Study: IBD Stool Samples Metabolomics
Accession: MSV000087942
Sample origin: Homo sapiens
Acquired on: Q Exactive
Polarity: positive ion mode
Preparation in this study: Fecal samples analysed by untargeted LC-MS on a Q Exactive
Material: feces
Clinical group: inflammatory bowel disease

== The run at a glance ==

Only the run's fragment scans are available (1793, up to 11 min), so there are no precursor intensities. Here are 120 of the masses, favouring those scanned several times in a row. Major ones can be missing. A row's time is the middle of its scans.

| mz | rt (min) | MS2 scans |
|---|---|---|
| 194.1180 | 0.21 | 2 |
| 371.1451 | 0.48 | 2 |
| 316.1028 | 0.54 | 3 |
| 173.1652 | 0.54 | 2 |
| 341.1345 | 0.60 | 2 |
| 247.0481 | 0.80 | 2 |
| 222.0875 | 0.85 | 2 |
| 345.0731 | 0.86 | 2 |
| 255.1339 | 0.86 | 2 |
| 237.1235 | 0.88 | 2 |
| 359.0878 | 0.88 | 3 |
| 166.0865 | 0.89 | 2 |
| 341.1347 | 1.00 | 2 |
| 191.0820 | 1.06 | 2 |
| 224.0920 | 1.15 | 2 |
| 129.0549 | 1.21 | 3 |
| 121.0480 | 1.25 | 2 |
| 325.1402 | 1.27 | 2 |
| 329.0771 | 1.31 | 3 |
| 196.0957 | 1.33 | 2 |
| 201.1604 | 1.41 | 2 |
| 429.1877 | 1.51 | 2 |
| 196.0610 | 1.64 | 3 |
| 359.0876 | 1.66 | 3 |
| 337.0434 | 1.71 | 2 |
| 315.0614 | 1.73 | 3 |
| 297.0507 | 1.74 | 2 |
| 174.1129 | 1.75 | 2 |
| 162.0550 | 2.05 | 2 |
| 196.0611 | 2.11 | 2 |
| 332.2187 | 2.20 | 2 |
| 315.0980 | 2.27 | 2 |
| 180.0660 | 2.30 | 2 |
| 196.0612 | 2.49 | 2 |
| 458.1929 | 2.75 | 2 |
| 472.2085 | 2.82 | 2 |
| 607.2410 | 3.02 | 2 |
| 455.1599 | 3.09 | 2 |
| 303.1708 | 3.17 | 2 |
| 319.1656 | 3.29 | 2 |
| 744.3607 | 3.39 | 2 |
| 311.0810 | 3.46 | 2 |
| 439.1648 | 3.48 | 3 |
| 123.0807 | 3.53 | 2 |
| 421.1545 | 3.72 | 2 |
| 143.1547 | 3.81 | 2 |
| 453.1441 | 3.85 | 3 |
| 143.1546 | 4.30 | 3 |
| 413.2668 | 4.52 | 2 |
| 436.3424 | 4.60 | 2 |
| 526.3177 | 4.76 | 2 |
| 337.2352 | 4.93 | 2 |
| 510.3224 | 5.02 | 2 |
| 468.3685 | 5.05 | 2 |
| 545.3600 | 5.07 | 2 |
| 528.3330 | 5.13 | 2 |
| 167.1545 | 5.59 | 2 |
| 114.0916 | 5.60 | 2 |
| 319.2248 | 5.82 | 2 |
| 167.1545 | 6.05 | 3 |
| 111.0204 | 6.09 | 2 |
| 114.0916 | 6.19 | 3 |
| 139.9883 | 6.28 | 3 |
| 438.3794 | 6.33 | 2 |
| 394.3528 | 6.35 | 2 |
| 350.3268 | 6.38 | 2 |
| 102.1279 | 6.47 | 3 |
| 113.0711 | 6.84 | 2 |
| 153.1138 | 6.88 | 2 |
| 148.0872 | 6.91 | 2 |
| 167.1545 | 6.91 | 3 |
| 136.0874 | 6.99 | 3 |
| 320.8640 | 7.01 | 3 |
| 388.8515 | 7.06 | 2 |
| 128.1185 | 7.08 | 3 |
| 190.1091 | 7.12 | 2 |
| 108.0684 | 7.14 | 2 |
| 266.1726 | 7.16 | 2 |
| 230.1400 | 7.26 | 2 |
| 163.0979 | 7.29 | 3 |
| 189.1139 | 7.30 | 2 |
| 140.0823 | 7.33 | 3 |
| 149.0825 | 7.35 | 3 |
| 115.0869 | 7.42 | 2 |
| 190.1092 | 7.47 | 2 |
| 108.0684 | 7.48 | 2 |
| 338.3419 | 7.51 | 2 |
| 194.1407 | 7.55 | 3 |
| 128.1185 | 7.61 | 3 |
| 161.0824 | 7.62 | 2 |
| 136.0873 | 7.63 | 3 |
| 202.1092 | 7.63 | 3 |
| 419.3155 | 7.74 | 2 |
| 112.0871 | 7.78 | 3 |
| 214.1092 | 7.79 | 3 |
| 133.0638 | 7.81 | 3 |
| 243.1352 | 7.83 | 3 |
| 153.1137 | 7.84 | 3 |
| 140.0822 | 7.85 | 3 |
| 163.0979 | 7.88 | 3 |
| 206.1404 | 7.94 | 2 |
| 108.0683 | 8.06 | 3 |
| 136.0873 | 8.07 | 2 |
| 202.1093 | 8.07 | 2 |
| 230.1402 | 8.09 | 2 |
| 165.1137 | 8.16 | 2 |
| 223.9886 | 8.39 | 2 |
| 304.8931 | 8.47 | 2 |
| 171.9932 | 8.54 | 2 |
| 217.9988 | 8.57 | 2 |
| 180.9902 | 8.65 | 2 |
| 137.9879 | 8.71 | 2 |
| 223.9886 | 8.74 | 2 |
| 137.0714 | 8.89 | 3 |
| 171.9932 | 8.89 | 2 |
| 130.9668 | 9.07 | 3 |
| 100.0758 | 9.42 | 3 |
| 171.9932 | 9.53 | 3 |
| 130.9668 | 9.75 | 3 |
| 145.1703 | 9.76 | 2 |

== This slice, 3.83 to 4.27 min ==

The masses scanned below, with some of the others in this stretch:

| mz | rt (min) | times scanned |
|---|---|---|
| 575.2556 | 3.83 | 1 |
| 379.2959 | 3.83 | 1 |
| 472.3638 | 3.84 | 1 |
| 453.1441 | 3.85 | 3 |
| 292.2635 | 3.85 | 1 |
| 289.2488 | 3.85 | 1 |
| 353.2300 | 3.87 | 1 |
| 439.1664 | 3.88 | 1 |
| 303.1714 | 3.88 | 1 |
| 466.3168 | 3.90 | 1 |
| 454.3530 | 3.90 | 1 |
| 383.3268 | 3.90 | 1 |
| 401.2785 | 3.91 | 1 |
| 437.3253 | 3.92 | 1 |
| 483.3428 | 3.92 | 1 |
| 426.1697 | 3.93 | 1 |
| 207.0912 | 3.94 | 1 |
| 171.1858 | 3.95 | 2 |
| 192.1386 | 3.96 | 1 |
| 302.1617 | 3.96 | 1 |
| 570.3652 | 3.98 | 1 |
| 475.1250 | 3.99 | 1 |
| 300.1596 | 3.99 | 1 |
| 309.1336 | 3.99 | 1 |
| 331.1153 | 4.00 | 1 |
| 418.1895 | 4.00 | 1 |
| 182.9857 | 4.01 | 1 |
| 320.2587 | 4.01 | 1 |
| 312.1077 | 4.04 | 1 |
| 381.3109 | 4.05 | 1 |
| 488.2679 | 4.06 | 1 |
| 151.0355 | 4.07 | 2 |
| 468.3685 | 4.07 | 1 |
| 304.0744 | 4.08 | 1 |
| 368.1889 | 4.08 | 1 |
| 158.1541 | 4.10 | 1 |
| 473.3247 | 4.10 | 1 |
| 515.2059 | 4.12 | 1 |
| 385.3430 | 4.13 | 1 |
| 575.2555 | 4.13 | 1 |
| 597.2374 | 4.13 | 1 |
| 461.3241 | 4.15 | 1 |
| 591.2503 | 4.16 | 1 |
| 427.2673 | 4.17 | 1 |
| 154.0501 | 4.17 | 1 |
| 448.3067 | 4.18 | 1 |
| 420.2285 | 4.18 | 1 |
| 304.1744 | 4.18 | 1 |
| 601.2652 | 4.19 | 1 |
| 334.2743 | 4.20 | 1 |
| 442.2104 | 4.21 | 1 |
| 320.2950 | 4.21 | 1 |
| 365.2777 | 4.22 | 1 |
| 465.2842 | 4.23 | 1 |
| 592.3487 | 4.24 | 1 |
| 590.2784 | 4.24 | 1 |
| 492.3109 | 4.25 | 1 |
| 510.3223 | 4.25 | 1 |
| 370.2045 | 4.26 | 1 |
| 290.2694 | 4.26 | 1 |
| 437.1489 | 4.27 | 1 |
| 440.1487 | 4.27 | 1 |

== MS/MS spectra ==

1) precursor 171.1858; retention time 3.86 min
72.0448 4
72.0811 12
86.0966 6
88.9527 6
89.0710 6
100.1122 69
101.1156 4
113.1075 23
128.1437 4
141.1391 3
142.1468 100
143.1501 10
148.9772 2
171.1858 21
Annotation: C10H23N2+; most likely C10H22N2 as [M+H]+. No structure assigned.
Peaks:
- 72.0811: C4H10N+ (C6H13N lost)
- 86.0966: C5H12N+ (C5H11N lost)
- 100.1122: C6H14N+ (C4H9N lost)
- 113.1075: C6H13N2+ (C4H10 lost)
- 171.1858: C10H23N2+ precursor
Structure candidates for C10H22N2 [M+H]+, most likely first:
- N,N,N',N'-tetraethylethene-1,2-diamine, CCN(C=CN(CC)CC)CC: 0.17
- other: 0.83

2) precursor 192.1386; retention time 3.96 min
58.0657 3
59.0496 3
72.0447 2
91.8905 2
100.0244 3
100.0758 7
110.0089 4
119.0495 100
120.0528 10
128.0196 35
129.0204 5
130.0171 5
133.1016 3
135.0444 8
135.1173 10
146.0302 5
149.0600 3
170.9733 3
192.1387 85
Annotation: Ion formula C12H18NO+; adduct and structure open.
Peaks:
- 100.0758: C5H10NO+ (C7H8 lost)
- 119.0495: C8H7O+ (C4H11N lost)
- 135.1173: C10H15+ (C2H3NO lost)
- 192.1387: C12H18NO+ precursor

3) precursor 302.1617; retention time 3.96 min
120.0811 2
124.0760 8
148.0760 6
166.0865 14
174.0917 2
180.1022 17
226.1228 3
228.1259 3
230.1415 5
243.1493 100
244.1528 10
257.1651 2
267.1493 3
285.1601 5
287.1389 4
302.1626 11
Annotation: Low-mass fragments fit 124.0760 C7H10NO+.

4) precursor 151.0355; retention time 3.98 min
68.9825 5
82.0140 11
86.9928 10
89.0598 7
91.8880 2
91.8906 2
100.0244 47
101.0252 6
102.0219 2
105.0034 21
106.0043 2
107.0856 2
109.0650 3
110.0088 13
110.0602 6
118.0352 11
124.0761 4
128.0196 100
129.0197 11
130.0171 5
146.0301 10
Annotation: Probably not a sample metabolite as such: magnesium adduct ion, MgC5H7N2O2+.

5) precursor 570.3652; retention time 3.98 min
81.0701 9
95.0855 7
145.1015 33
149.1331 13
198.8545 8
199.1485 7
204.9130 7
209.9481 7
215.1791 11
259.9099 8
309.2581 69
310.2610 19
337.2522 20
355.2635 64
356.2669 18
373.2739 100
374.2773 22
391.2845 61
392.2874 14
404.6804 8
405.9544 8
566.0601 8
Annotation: C30H52NO9+; most likely C30H48O9 as [M+NH4]+. No structure assigned. Class: Steroids and steroid derivatives.
Peaks:
- 81.0701: C6H9+
- 95.0855: C7H11+
- 145.1015: C11H13+
- 149.1331: C11H17+
- 199.1485: C15H19+
- 215.1791: C16H23+
- 309.2581: C23H33+
- 373.2739: C24H37O3+
- 391.2845: C24H39O4+

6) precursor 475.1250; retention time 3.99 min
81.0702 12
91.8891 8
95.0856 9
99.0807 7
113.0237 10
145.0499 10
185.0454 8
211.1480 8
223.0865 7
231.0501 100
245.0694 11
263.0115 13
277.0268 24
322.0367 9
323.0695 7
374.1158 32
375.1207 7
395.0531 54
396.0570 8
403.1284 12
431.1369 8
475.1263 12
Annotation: [M+Na]+ of C22H21ClN6O3; a weak lead is CCCCc1nc(Cl)c(C(=O)O)n1Cc1ccc(-c2ccc(O)cc2-c2nn[nH]n2)cc1 or something close to it. This ion alone may not settle the call.
Peaks:
- 81.0702: C6H9+
- 95.0856: C7H11+
- 99.0807: C6H11O+
- 113.0237: C5H5O3+
- 145.0499: C4H11ClN2Na+
- 211.1480: C16H19+
- 322.0367: C15H10ClN3NaO2+
- 431.1369: C21H21ClN6NaO+ (CO2 lost)
- 475.1263: C22H21ClN6NaO3+ precursor

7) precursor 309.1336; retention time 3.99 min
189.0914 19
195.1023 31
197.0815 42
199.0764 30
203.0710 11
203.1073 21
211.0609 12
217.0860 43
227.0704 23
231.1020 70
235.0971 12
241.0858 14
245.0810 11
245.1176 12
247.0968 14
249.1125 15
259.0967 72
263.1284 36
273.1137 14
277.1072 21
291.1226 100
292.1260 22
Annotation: C16H21O6+; most likely C16H20O6 as [M+H]+. No structure assigned.
Peaks:
- 189.0914: C12H13O2+
- 195.1023: C11H15O3+
- 197.0815: C10H13O4+
- 199.0764: C13H11O2+
- 203.0710: C12H11O3+
- 203.1073: C13H15O2+
- 211.0609: C10H11O5+ (C6H10O lost)
- 217.0860: C13H13O3+ (C3H8O3 lost)
- 227.0704: C14H11O3+
- 231.1020: C14H15O3+ (C2H6O3 lost)
- 235.0971: C13H15O4+ (C3H6O2 lost)
- 241.0858: C15H13O3+
- 245.0810: C14H13O4+
- 245.1176: C15H17O3+ (CH2O2 + H2O lost)
- 247.0968: C14H15O4+ (C2H6O2 lost)
- 249.1125: C14H17O4+ (C2H4O2 lost)
- 259.0967: C15H15O4+
- 263.1284: C15H19O4+ (CH2O2 lost)
- 273.1137: C16H17O4+ (2 H2O lost)
- 277.1072: C15H17O5+ (CH4O lost)
- 291.1226: C16H19O5+ (H2O lost)

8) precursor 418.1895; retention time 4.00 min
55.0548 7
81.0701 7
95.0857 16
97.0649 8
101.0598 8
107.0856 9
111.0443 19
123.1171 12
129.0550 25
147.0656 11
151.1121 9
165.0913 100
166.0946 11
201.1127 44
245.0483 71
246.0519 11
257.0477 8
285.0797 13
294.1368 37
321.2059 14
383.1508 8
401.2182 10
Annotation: Best ion formula, uncertain: C19H32NO7S+.
Peaks:
- 55.0548: C4H7+
- 81.0701: C6H9+
- 95.0857: C7H11+
- 97.0649: C6H9O+
- 101.0598: C5H9O2+
- 107.0856: C8H11+
- 111.0443: C6H7O2+
- 123.1171: C9H15+
- 129.0550: C6H9O3+
- 147.0656: C6H11O4+
- 151.1121: C10H15O+
- 165.0913: C10H13O2+
- 201.1127: C10H17O4+
- 245.0483: C10H13O5S+
- 257.0477: C11H13O5S+
- 285.0797: C13H17O5S+
- 294.1368: C12H24NO5S+
- 321.2059: C19H29O4+ (H3NO3S lost)

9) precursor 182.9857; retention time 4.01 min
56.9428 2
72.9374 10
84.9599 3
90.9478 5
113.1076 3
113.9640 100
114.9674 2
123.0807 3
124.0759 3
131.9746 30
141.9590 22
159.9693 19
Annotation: Likely inorganic or metal-containing ion.

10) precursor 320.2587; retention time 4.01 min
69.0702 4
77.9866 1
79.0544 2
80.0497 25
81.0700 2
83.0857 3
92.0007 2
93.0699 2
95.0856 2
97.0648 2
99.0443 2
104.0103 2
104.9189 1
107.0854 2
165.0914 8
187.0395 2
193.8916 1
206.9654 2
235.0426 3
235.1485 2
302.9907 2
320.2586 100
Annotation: Ion formula C20H34NO2+; adduct and structure open.
Peaks:
- 69.0702: C5H9+
- 79.0544: C6H7+
- 80.0497: C5H6N+
- 81.0700: C6H9+
- 83.0857: C6H11+
- 93.0699: C7H9+
- 95.0856: C7H11+
- 97.0648: C6H9O+
- 99.0443: C5H7O2+
- 107.0854: C8H11+
- 165.0914: C10H13O2+
- 320.2586: C20H34NO2+ precursor

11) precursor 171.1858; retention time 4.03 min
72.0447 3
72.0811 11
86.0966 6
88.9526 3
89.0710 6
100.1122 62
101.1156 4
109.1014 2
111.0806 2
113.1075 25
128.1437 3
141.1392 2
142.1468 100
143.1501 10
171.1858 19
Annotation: C10H23N2+; most likely C10H22N2 as [M+H]+. No structure assigned.
Peaks:
- 72.0811: C4H10N+ (C6H13N lost)
- 86.0966: C5H12N+ (C5H11N lost)
- 100.1122: C6H14N+ (C4H9N lost)
- 113.1075: C6H13N2+ (C4H10 lost)
- 171.1858: C10H23N2+ precursor
Structure candidates for C10H22N2 [M+H]+, most likely first:
- N,N,N',N'-tetraethylethene-1,2-diamine, CCN(C=CN(CC)CC)CC: 0.17
- other: 0.83

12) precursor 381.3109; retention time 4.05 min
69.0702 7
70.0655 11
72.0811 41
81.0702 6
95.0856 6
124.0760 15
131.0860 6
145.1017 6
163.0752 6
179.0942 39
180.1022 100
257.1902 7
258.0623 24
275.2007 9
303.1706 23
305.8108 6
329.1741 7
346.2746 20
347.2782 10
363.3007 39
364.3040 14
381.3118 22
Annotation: Ion formula C22H41N2O3+; adduct and structure open.
Peaks:
- 69.0702: C5H9+
- 70.0655: C4H8N+
- 72.0811: C4H10N+
- 81.0702: C6H9+
- 95.0856: C7H11+
- 124.0760: C7H10NO+
- 131.0860: C10H11+
- 145.1017: C11H13+
- 163.0752: C10H11O2+
- 179.0942: C10H13NO2+•
- 180.1022: C10H14NO2+
- 346.2746: C22H36NO2+ (H2O + NH3 lost)
- 363.3007: C22H39N2O2+ (H2O lost)
- 381.3118: C22H41N2O3+ precursor

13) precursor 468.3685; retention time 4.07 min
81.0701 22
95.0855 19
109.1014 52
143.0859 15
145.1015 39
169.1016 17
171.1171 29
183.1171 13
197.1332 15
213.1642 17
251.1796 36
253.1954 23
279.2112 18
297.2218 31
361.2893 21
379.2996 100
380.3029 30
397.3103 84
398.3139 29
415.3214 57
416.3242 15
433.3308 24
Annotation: C27H50NO5+; most likely C27H46O5 as [M+NH4]+. No structure assigned. Class: Steroids and steroid derivatives.
Peaks:
- 81.0701: C6H9+
- 95.0855: C7H11+
- 109.1014: C8H13+
- 143.0859: C11H11+
- 145.1015: C11H13+
- 169.1016: C13H13+
- 171.1171: C13H15+
- 183.1171: C14H15+
- 197.1332: C15H17+
- 213.1642: C16H21+
- 251.1796: C19H23+
- 253.1954: C19H25+
- 379.2996: C27H39O+
- 397.3103: C27H41O2+
- 415.3214: C27H43O3+ (2 H2O + NH3 lost)
- 433.3308: C27H45O4+ (H2O + NH3 lost)

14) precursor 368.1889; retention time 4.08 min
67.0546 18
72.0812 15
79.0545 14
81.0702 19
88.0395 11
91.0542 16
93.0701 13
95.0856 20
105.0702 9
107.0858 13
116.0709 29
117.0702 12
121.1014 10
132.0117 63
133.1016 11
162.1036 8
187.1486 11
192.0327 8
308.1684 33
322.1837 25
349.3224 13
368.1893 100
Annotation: C19H30NO4S+; most likely C19H29NO4S as [M+H]+. No structure assigned.
Peaks:
- 67.0546: C5H7+
- 72.0812: C4H10N+
- 79.0545: C6H7+
- 81.0702: C6H9+
- 88.0395: C3H6NO2+
- 91.0542: C7H7+
- 93.0701: C7H9+
- 95.0856: C7H11+
- 105.0702: C8H9+
- 107.0858: C8H11+
- 116.0709: C5H10NO2+
- 117.0702: C9H9+
- 121.1014: C9H13+
- 132.0117: C4H6NO2S+
- 133.1016: C10H13+
- 162.1036: C11H14O+•
- 187.1486: C14H19+
- 192.0327: C6H10NO4S+
- 308.1684: C17H26NO2S+ (C2H4O2 lost)
- 322.1837: C18H28NO2S+ (CH2O2 lost)
- 368.1893: C19H30NO4S+ precursor

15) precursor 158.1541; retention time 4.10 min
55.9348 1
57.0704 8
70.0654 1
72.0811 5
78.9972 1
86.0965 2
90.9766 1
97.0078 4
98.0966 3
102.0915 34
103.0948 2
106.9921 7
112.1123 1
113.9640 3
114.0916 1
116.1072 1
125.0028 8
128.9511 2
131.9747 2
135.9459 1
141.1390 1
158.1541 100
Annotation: Ion formula C9H20NO+; adduct and structure open.
Peaks:
- 57.0704: C4H9+
- 72.0811: C4H10N+ (C5H10O lost)
- 86.0965: C5H12N+ (C4H8O lost)
- 98.0966: C6H12N+ (C3H8O lost)
- 102.0915: C5H12NO+ (C4H8 lost)
- 158.1541: C9H20NO+ precursor

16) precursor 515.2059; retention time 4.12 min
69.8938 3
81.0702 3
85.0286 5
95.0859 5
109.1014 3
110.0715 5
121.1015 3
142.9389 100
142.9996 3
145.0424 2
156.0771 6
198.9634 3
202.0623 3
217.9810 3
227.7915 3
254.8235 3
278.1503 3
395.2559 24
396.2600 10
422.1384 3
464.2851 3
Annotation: Low-mass fragments fit 156.0771 C6H10N3O2+, 110.0715 C5H8N3+.

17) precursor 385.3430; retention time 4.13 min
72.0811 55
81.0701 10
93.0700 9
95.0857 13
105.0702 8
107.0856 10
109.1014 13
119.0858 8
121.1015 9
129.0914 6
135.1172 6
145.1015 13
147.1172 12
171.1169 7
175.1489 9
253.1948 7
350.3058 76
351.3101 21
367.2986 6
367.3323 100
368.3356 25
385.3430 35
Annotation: C22H45N2O3+; most likely C22H44N2O3 as [M+H]+. No structure assigned.
Peaks:
- 72.0811: C4H10N+
- 81.0701: C6H9+
- 93.0700: C7H9+
- 95.0857: C7H11+
- 105.0702: C8H9+
- 107.0856: C8H11+
- 109.1014: C8H13+
- 119.0858: C9H11+
- 121.1015: C9H13+
- 129.0914: C7H13O2+
- 135.1172: C10H15+
- 145.1015: C11H13+
- 147.1172: C11H15+
- 171.1169: C13H15+
- 175.1489: C13H19+
- 350.3058: C22H40NO2+ (H2O + NH3 lost)
- 367.3323: C22H43N2O2+ (H2O lost)
- 385.3430: C22H45N2O3+ precursor

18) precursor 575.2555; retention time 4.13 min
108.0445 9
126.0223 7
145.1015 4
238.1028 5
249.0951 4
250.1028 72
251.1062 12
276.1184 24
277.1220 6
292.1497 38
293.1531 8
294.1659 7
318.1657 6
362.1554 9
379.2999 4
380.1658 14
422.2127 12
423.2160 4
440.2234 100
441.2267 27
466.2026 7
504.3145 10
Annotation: [M+H]+ of C33H35FN2O6. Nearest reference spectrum para-Hydroxyatorvastatin, n1(CCC(O)CC(O)CC(=O)O)c(-c2ccc(F)cc2)c(-c2ccccc2)c(C(=O)Nc2ccc(O)cc2)c1C(C)C; the fit is partial, so an isomer is as likely. Alternative with the same formula: ortho-Hydroxyatorvastatin (CC(C)c1c(C(=O)Nc2ccccc2O)c(-c2ccccc2)c(-c2ccc(F)cc2)n1CCC(O)CC(O)CC(=O)O).
Peaks:
- 108.0445: C6H6NO+
- 238.1028: C16H13FN+
- 250.1028: C17H13FN+
- 276.1184: C19H15FN+
- 292.1497: C20H19FN+
- 294.1659: C20H21FN+
- 318.1657: C22H21FN+

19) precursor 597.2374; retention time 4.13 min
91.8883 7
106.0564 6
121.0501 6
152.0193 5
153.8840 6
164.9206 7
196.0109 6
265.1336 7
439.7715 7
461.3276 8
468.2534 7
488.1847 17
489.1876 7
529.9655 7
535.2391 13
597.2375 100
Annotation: Elutes with scan 18, and the two masses fit one molecule, C33H35FN2O6, as [M+H]+ there and [M+Na]+ here. Likely para-Hydroxyatorvastatin, CC(C)c1c(C(=O)Nc2ccc(O)cc2)c(-c2ccccc2)c(-c2ccc(F)cc2)n1CCC(O)CC(O)CC(=O)O (C33H35FN2O6, [M+Na]+). Class: Pyrroles. This ion alone may not settle the call.
Peaks:
- 121.0501: C4H9O4+
- 152.0193: C3H6NO6+
- 535.2391: C32H33FN2NaO3+ (CH2O3 lost)
- 597.2375: C33H35FN2NaO6+ precursor

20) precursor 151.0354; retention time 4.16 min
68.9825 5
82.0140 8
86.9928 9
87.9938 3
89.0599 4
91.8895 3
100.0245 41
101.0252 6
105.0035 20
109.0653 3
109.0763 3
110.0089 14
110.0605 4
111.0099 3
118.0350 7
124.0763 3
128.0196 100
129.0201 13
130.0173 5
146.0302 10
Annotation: Probably not a sample metabolite as such: magnesium adduct ion, MgC5H7N2O2+.

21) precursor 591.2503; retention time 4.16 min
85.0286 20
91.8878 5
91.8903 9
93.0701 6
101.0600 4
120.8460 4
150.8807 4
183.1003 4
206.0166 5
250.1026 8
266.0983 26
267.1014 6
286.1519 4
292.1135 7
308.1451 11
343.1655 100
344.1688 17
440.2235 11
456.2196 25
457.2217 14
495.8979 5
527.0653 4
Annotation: Best ion formula, uncertain: C33H36FN2O7+.
Peaks:
- 85.0286: C4H5O2+
- 93.0701: C7H9+
- 101.0600: C5H9O2+
- 250.1026: C17H13FN+
- 266.0983: C17H13FNO+
- 457.2217: C26H33O7+

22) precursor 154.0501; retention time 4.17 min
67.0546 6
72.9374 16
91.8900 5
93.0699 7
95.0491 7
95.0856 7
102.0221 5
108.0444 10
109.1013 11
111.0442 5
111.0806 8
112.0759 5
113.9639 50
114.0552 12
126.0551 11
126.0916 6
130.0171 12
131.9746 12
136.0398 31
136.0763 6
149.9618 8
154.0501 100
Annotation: C7H8NO3+; most likely C7H7NO3 as [M+H]+. No structure assigned.

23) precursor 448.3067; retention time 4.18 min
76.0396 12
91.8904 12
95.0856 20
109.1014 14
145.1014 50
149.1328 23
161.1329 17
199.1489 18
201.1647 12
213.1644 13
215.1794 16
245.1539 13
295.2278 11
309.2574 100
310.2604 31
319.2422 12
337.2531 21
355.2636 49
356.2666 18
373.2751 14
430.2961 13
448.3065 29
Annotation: Ion formula C26H42NO5+; adduct and structure open.
Peaks:
- 76.0396: C2H6NO2+
- 95.0856: C7H11+
- 109.1014: C8H13+
- 145.1014: C11H13+
- 149.1328: C11H17+
- 161.1329: C12H17+
- 199.1489: C15H19+
- 201.1647: C15H21+
- 213.1644: C16H21+
- 215.1794: C16H23+
- 245.1539: C16H21O2+
- 295.2278: C18H31O3+
- 309.2574: C23H33+
- 319.2422: C24H31+
- 337.2531: C24H33O+
- 355.2636: C24H35O2+ (C2H7NO3 lost)
- 373.2751: C24H37O3+ (C2H5NO2 lost)
- 430.2961: C26H40NO4+ (H2O lost)
- 448.3065: C26H42NO5+ precursor

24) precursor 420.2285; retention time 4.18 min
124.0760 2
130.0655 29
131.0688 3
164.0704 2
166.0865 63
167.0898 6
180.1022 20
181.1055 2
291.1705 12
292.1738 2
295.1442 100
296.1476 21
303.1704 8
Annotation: Best ion formula, uncertain: C25H30N3O3+.
Peaks:
- 130.0655: C9H8N+
- 166.0865: C9H12NO2+
- 180.1022: C10H14NO2+
- 291.1705: C16H23N2O3+
- 295.1442: C18H19N2O2+
- 303.1704: C17H23N2O3+

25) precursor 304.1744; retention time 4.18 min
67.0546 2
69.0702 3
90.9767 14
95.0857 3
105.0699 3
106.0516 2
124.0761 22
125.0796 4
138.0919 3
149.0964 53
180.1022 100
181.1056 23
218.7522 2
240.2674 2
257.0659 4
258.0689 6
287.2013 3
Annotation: Best ion formula, uncertain: C17H23N2O3+. What was isolated is the M+1 isotope of that ion.

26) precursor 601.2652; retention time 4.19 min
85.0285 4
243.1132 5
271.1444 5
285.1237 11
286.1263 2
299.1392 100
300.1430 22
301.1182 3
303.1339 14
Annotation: Ion formula C33H37N4O7+; adduct and structure open. Class: Tetrapyrroles and derivatives.
Peaks:
- 243.1132: C14H15N2O2+
- 271.1444: C16H19N2O2+
- 285.1237: C16H17N2O3+
- 299.1392: C17H19N2O3+
- 303.1339: C16H19N2O4+

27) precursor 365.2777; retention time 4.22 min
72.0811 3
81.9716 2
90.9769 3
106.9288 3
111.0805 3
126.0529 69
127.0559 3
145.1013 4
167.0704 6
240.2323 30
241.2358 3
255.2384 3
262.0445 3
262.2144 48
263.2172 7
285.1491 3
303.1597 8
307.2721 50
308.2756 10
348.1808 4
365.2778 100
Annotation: [M+Na]+ of C19H38N2O3: Lauramidopropyl betaine, CCCCCCCCCCCC(=O)NCCC[N+](C)(C)CC(=O)[O-], or an isomer much like it.
Peaks:
- 72.0811: C4H10N+
- 111.0805: C7H11O+
- 126.0529: C4H9NNaO2+
- 145.1013: C11H13+
- 167.0704: C9H11O3+
- 240.2323: C15H30NO+
- 262.2144: C15H29NNaO+
- 307.2721: C17H36N2NaO+ (C2H2O2 lost)
- 365.2778: C19H38N2NaO3+ precursor

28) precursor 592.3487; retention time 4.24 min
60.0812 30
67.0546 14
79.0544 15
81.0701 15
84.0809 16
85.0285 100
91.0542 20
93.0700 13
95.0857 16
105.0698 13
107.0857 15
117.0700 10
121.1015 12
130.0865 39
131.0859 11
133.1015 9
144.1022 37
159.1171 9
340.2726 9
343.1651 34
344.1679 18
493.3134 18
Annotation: Best ion formula, uncertain: C32H50NO9+.
Peaks:
- 60.0812: C3H10N+
- 67.0546: C5H7+
- 79.0544: C6H7+
- 81.0701: C6H9+
- 84.0809: C5H10N+
- 85.0285: C4H5O2+
- 91.0542: C7H7+
- 93.0700: C7H9+
- 95.0857: C7H11+
- 105.0698: C8H9+
- 107.0857: C8H11+
- 117.0700: C9H9+
- 121.1015: C9H13+
- 130.0865: C6H12NO2+
- 131.0859: C10H11+
- 133.1015: C10H13+
- 144.1022: C7H14NO2+
- 159.1171: C12H15+

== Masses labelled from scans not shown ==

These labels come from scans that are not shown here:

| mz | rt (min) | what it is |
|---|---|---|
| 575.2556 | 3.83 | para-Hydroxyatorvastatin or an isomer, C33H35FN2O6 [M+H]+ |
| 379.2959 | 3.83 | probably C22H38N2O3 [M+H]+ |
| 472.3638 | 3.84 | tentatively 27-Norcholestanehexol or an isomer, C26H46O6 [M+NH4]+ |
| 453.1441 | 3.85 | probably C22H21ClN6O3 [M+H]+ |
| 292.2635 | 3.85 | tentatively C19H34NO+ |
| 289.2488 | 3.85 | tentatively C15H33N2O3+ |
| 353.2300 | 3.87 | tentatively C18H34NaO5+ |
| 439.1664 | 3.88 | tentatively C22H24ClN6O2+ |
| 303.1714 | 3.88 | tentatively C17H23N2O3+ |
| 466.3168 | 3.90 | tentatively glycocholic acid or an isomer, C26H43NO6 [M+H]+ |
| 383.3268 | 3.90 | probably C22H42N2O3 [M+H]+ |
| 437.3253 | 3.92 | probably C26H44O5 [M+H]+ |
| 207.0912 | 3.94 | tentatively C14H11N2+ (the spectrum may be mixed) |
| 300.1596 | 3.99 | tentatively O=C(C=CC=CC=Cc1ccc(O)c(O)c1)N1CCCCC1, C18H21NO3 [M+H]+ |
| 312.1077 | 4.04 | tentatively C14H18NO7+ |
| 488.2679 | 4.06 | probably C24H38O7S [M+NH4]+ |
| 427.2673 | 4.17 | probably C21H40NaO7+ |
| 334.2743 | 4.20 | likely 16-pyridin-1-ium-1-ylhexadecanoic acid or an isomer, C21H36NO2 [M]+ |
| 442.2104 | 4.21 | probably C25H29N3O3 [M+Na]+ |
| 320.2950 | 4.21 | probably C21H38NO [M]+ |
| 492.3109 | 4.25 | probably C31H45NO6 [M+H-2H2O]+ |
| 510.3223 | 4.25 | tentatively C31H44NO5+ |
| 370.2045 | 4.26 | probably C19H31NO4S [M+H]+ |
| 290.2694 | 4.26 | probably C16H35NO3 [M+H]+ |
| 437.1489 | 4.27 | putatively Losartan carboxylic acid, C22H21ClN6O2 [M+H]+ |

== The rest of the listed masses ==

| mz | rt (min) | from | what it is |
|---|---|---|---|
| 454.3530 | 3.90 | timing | probably [M+NH4]+ of the molecule that gives 437.3253 (C26H44O5) |
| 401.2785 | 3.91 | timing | probably [M+Na]+ of the molecule that gives 379.2959 (C22H38N2O3) |
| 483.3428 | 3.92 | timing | probably [M+NH4]+ of the molecule that gives 466.3168 (tentatively glycocholic acid or an isomer) |
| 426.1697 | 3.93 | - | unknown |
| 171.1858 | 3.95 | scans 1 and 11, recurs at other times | probably C10H22N2 [M+H]+ (perhaps background, or a peak's tail) |
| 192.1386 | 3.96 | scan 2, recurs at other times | C12H18NO+ (perhaps background, or a peak's tail) |
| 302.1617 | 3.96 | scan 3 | unknown |
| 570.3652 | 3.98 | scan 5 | probably C30H48O9 [M+NH4]+ |
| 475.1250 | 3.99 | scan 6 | tentatively CCCCc1nc(Cl)c(C(=O)O)n1Cc1ccc(-c2ccc(O)cc2-c2nn[nH]n2)cc1 or an isomer, C22H21ClN6O3 [M+Na]+ |
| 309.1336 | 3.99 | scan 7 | probably C16H20O6 [M+H]+ |
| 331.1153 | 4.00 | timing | probably [M+Na]+ of the molecule that gives 309.1336 (C16H20O6) |
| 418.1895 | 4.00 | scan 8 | tentatively C19H32NO7S+ |
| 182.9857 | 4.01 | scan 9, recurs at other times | probably an inorganic or metal-containing ion (perhaps background, or a peak's tail) |
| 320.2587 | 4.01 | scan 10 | C20H34NO2+ |
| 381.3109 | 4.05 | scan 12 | C22H41N2O3+ |
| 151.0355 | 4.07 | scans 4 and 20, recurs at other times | probably a magnesium adduct ion (perhaps background, or a peak's tail) |
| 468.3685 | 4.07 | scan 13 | probably C27H46O5 [M+NH4]+ |
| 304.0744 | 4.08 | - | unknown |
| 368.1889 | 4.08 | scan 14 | probably C19H29NO4S [M+H]+ |
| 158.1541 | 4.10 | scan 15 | C9H20NO+ |
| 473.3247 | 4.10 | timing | probably [M+Na]+ of the molecule that gives 468.3685 (C27H46O5) |
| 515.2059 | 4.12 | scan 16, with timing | probably [M+2Na-H]+ of the molecule that gives 488.2679 (C24H38O7S) |
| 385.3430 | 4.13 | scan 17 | probably C22H44N2O3 [M+H]+ |
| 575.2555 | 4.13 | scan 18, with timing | probably [M+H]+ of the molecule that gives 597.2374 (likely para-Hydroxyatorvastatin) |
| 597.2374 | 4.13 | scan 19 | likely para-Hydroxyatorvastatin, C33H35FN2O6 [M+Na]+ |
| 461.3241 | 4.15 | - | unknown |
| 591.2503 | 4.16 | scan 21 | tentatively C33H36FN2O7+ |
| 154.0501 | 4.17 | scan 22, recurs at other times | probably C7H7NO3 [M+H]+ (perhaps background, or a peak's tail) |
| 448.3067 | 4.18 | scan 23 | C26H42NO5+ |
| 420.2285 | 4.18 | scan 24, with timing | probably [M+H]+ of the molecule that gives 442.2104 (C25H29N3O3) |
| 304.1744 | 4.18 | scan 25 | perhaps an isotope peak of C17H23N2O3+ |
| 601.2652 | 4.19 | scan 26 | C33H37N4O7+ |
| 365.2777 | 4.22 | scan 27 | Lauramidopropyl betaine or an isomer, C19H38N2O3 [M+Na]+, usually a lab contaminant |
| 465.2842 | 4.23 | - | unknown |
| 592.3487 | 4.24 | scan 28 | tentatively C32H50NO9+ |
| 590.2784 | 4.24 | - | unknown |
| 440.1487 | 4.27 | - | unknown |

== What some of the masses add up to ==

- At 3.83 min, 2 masses probably come from one molecule, C22H38N2O3: 379.2959 [M+H]+ and 401.2785 [M+Na]+.
- At 3.90 min, 2 masses probably come from one molecule, tentatively glycocholic acid or an isomer (C26H43NO6): 466.3168 [M+H]+ and 483.3428 [M+NH4]+.
- At 3.92 min, 2 masses probably come from one molecule, C26H44O5: 437.3253 [M+H]+ and 454.3530 [M+NH4]+.
- At 3.99 min, 2 masses probably come from one molecule, C16H20O6: 309.1336 [M+H]+ and 331.1153 [M+Na]+.
- At 4.06 min, 2 masses probably come from one molecule, C24H38O7S: 488.2679 [M+NH4]+ and 515.2059 [M+2Na-H]+.
- At 4.07 min, 2 masses probably come from one molecule, C27H46O5: 468.3685 [M+NH4]+ and 473.3247 [M+Na]+.
- At 4.13 min, 2 masses probably come from one molecule, likely para-Hydroxyatorvastatin (C33H35FN2O6): 597.2374 [M+Na]+ and 575.2555 [M+H]+.
- At 4.21 min, 2 masses probably come from one molecule, C25H29N3O3: 442.2104 [M+Na]+ and 420.2285 [M+H]+.